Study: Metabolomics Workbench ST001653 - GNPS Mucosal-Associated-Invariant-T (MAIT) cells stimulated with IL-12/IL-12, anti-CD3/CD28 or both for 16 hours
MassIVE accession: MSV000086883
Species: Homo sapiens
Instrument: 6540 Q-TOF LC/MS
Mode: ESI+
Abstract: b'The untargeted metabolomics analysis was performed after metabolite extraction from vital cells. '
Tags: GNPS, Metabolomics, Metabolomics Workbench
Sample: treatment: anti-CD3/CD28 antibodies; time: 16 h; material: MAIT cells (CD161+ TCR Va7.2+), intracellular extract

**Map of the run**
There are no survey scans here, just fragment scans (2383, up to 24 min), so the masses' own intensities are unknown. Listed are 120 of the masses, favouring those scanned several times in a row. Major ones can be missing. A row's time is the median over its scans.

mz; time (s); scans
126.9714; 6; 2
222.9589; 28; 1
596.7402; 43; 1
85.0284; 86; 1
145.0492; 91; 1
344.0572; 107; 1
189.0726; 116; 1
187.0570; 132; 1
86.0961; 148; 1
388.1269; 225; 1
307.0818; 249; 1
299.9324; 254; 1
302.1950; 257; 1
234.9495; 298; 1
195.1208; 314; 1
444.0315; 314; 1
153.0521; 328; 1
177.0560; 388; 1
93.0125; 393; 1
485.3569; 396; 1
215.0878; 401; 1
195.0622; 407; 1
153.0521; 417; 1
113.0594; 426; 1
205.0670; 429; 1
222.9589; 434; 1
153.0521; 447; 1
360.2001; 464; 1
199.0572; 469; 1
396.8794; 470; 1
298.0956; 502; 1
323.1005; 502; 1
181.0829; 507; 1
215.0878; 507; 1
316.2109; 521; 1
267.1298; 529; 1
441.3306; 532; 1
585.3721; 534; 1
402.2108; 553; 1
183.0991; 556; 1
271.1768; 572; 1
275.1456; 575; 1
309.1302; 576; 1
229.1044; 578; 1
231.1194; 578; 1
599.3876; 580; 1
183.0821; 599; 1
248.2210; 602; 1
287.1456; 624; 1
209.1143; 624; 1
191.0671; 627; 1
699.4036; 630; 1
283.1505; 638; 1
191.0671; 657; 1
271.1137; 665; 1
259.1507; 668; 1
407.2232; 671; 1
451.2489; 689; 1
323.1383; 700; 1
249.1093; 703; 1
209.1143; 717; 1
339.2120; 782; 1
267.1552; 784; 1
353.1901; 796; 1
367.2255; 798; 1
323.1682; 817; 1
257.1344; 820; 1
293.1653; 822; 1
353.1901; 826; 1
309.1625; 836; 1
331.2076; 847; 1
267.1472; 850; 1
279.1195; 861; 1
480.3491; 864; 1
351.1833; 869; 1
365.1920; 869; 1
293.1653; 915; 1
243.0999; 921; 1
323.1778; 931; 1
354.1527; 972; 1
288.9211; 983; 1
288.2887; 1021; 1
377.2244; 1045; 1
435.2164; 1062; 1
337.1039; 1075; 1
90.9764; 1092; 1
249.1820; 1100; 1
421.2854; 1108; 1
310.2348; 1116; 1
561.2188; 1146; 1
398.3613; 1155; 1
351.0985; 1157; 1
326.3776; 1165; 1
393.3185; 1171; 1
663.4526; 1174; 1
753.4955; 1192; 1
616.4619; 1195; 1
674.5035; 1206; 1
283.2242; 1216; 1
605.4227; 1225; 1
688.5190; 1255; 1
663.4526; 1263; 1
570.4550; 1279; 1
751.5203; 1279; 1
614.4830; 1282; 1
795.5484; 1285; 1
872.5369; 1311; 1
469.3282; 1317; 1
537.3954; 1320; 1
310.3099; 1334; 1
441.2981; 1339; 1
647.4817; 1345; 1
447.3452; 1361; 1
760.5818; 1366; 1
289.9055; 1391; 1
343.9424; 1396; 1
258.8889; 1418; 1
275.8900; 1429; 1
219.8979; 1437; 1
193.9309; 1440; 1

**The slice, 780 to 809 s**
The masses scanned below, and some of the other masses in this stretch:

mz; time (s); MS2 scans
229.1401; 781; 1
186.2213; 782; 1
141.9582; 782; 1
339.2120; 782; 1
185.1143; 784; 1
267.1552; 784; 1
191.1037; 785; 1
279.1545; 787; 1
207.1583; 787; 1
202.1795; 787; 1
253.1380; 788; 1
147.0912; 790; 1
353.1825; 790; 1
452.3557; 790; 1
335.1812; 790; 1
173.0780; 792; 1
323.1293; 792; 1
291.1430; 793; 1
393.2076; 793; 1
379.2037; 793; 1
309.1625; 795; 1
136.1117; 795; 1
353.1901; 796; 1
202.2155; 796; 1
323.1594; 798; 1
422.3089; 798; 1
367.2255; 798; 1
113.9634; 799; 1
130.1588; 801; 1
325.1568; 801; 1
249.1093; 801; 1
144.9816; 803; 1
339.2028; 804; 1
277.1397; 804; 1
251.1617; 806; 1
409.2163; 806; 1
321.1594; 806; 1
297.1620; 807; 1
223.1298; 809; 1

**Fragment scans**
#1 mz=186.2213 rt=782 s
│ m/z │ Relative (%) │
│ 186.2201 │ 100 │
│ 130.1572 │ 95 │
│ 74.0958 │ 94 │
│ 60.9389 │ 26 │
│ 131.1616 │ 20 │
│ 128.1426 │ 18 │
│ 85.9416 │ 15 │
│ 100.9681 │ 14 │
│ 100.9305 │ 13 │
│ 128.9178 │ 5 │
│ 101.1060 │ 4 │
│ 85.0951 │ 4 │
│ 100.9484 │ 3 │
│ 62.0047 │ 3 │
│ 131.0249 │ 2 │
The ion is C12H28N+. A better scan would help confirm this.

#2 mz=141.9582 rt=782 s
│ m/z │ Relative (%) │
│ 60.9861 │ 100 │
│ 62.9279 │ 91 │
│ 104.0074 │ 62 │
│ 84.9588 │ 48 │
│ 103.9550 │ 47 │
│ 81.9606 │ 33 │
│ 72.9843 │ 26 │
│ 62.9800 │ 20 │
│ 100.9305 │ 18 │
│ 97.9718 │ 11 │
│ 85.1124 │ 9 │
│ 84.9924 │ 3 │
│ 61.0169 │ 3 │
Likely inorganic or metal-containing ion. Confidence 0.80.

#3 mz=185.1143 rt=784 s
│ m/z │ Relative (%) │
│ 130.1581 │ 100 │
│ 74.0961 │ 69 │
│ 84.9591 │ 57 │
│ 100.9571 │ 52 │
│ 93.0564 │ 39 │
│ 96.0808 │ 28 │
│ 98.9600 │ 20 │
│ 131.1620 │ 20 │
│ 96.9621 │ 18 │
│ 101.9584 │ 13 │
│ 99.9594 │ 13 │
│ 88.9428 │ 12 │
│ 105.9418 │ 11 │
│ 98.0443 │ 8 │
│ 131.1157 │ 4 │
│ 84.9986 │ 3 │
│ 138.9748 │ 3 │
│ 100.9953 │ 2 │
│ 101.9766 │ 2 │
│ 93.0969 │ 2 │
No formula scored well. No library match.

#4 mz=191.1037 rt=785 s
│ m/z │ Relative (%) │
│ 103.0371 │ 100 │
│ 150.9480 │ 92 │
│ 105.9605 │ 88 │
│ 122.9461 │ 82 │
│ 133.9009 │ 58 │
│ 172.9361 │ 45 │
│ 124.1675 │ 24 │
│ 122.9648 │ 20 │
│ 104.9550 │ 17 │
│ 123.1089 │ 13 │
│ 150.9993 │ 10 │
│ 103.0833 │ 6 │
Tentative composition C8H11N6+. Much of the strong signal is not assigned to this ion.

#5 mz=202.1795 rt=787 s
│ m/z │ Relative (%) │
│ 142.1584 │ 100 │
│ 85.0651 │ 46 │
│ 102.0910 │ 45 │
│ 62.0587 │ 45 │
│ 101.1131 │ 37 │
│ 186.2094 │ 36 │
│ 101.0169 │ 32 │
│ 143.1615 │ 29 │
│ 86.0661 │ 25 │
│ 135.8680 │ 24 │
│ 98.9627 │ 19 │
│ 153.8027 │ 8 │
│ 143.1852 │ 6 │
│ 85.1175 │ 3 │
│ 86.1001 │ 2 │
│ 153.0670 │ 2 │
Ion C11H24NO2+, likely [M+H]+ of C11H23NO2; structure open.

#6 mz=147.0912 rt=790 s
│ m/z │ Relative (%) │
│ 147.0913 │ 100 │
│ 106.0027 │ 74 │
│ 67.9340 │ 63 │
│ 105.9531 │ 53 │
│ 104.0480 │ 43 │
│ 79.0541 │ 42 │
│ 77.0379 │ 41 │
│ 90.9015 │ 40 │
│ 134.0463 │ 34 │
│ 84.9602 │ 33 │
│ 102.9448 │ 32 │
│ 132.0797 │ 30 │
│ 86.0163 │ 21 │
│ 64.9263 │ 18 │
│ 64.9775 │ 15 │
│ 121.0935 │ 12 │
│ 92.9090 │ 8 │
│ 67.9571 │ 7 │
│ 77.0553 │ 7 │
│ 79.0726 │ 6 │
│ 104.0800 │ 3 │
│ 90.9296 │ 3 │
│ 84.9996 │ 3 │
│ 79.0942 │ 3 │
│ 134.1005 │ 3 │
Tentative composition C9H11N2+. A better scan would help confirm this. Much of the strong signal is not assigned to this ion.

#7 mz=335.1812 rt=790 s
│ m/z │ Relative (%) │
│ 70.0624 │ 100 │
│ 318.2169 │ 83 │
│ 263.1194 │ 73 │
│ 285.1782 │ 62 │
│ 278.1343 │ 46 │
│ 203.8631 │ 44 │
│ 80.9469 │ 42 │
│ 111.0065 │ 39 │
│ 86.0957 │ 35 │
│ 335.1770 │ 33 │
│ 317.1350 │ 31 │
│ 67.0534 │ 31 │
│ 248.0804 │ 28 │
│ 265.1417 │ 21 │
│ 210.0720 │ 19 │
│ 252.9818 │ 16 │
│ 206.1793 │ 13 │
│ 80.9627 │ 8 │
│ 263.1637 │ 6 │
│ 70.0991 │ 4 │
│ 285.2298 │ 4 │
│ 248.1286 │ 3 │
No formula scored well. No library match.

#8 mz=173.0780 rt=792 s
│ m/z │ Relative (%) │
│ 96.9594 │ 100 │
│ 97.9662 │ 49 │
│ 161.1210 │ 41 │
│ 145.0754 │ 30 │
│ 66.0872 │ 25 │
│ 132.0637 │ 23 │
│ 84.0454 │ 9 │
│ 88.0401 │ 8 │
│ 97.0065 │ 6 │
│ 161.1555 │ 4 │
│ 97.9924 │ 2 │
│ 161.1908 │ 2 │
Likely inorganic or metal-containing ion. A better scan would help confirm this. Confidence 0.69.

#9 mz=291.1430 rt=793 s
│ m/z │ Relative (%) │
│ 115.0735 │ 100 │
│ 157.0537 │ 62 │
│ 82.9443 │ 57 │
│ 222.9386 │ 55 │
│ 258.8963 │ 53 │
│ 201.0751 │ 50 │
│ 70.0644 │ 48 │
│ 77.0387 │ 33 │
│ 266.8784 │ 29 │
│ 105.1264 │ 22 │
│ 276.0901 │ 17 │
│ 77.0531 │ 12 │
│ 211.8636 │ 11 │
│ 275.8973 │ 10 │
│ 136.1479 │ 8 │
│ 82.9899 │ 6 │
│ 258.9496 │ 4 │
No formula scored well. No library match.

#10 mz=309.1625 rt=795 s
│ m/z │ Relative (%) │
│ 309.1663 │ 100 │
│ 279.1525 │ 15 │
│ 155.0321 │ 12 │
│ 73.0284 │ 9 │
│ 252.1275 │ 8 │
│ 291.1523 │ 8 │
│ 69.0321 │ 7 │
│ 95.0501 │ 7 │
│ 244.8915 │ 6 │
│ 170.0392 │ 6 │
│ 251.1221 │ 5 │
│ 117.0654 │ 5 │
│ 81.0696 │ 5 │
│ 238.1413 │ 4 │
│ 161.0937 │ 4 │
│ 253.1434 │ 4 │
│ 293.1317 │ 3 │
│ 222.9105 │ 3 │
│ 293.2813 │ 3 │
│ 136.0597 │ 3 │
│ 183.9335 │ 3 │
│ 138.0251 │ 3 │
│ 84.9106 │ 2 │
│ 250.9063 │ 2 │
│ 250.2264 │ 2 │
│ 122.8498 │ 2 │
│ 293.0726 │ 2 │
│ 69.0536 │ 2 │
Neutral losses: H2O to 291.1523. No formula scored well. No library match.

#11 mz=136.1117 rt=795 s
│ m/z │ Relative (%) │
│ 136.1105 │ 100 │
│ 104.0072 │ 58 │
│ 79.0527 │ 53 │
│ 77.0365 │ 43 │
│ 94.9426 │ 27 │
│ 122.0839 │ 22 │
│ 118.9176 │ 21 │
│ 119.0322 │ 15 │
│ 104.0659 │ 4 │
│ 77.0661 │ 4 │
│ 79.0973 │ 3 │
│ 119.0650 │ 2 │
The ion is C9H14N+. Much of the strong signal is not assigned to this ion.

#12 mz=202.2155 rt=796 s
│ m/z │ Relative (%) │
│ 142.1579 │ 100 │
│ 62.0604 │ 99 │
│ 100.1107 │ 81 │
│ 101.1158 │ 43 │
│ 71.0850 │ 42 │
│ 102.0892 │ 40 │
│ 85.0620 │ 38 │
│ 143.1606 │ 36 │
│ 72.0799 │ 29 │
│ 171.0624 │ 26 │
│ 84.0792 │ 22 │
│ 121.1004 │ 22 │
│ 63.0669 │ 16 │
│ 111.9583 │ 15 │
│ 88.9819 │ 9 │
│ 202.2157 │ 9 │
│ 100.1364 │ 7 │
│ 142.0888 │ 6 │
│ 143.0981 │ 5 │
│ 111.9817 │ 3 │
Tentative composition C12H28NO+.

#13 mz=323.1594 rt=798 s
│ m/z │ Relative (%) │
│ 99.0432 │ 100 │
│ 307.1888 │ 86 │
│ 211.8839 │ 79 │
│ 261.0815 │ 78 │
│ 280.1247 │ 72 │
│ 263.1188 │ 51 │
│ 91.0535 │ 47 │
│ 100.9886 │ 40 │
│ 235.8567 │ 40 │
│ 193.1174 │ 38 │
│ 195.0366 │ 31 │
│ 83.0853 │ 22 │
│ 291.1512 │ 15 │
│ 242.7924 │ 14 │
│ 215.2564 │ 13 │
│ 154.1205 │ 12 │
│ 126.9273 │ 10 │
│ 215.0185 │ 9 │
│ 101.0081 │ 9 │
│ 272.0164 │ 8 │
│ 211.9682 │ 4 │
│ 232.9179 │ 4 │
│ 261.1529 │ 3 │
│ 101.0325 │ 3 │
No formula scored well. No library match.

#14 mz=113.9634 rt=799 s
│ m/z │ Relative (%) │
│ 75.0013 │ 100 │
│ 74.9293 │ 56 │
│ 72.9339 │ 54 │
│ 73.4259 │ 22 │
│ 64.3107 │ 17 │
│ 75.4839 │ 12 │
Likely inorganic or metal-containing ion. Confidence 0.80.

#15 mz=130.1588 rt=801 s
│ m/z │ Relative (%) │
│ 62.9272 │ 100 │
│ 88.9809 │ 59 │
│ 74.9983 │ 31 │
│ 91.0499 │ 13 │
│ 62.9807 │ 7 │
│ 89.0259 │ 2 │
Tentative composition C8H20N+. Much of the strong signal is not assigned to this ion.

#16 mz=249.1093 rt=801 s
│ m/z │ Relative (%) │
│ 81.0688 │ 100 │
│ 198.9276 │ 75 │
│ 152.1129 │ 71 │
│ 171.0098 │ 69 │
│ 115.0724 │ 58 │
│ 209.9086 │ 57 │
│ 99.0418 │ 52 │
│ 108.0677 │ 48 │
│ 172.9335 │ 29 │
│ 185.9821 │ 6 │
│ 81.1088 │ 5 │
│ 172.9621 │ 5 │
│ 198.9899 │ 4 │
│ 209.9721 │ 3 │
Tentative composition C12H18NaO4+. Much of the strong signal is not assigned to this ion.

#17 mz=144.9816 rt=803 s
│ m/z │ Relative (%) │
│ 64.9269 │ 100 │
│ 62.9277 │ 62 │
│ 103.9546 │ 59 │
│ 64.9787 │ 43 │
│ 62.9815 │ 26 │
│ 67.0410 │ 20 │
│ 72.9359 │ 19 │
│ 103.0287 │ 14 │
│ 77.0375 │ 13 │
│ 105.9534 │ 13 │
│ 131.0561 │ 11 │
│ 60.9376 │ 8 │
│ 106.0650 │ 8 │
Likely inorganic or metal-containing ion. Confidence 0.80.

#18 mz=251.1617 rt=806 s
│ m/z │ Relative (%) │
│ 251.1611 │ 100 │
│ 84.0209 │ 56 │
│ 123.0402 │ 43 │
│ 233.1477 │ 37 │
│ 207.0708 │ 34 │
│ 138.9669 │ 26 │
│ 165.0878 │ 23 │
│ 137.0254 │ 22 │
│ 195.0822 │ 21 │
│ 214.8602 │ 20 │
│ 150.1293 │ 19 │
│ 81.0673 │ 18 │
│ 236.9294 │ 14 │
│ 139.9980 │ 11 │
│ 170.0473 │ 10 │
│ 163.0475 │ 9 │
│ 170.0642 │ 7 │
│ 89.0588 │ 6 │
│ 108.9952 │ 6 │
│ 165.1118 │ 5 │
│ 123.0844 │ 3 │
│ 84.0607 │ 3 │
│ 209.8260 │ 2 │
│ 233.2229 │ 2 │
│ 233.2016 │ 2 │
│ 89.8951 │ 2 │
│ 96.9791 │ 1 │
Tentative composition C13H24NaO3+. A better scan would help confirm this.

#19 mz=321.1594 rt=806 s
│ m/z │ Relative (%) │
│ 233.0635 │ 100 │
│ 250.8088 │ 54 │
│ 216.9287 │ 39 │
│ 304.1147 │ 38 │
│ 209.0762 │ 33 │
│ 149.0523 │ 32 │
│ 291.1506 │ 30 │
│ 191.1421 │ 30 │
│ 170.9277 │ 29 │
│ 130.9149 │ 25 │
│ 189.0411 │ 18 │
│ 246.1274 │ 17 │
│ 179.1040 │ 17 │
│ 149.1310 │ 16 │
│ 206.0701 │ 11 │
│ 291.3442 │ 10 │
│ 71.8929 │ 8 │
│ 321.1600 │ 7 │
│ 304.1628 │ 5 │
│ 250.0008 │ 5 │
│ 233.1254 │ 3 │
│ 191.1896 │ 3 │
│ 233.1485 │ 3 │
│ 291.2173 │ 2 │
Neutral losses: C2H5NO2 to 246.1274. No formula scored well. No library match.

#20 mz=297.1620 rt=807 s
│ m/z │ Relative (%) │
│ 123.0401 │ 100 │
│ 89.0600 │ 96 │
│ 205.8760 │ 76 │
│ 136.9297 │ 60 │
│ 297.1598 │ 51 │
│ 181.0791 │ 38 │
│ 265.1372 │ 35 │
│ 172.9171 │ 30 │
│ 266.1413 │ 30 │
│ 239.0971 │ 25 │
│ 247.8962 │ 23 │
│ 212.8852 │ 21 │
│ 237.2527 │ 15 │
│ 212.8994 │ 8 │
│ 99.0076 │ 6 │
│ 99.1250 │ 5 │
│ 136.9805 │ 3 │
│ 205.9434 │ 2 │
No formula scored well. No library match.

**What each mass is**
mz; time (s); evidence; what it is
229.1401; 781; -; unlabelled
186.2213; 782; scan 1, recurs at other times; probably C12H28N+ (perhaps background, or a peak's tail)
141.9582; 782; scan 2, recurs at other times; probably an inorganic or metal-containing ion (perhaps background, or a peak's tail)
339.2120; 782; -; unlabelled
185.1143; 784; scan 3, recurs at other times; unlabelled (perhaps background, or a peak's tail)
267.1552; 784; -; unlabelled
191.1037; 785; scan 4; tentatively C8H11N6+ (the spectrum may be mixed)
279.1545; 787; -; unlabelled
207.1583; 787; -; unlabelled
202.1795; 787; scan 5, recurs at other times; probably C11H23NO2 [M+H]+ (perhaps background, or a peak's tail)
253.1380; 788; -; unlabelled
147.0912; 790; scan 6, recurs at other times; tentatively C9H11N2+ (the spectrum may be mixed) (perhaps background, or a peak's tail)
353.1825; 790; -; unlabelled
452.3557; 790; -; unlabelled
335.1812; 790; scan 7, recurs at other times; unlabelled (perhaps background, or a peak's tail)
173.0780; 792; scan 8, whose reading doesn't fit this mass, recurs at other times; unlabelled (perhaps background, or a peak's tail)
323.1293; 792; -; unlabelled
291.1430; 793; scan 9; unlabelled
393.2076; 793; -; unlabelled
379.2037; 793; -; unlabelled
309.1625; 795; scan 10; unlabelled
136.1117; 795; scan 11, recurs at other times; probably C9H14N+ (the spectrum may be mixed) (perhaps background, or a peak's tail)
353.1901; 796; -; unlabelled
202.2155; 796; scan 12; tentatively C12H28NO+
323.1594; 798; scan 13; unlabelled
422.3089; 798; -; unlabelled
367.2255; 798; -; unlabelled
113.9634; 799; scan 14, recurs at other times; probably an inorganic or metal-containing ion (perhaps background, or a peak's tail)
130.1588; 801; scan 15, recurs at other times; tentatively C8H20N+ (the spectrum may be mixed) (perhaps background, or a peak's tail)
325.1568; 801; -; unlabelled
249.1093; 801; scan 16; tentatively C12H18NaO4+ (the spectrum may be mixed)
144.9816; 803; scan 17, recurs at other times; probably an inorganic or metal-containing ion (perhaps background, or a peak's tail)
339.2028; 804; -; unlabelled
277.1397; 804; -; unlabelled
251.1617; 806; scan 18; tentatively C13H24NaO3+
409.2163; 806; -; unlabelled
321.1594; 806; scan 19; unlabelled
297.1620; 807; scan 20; unlabelled
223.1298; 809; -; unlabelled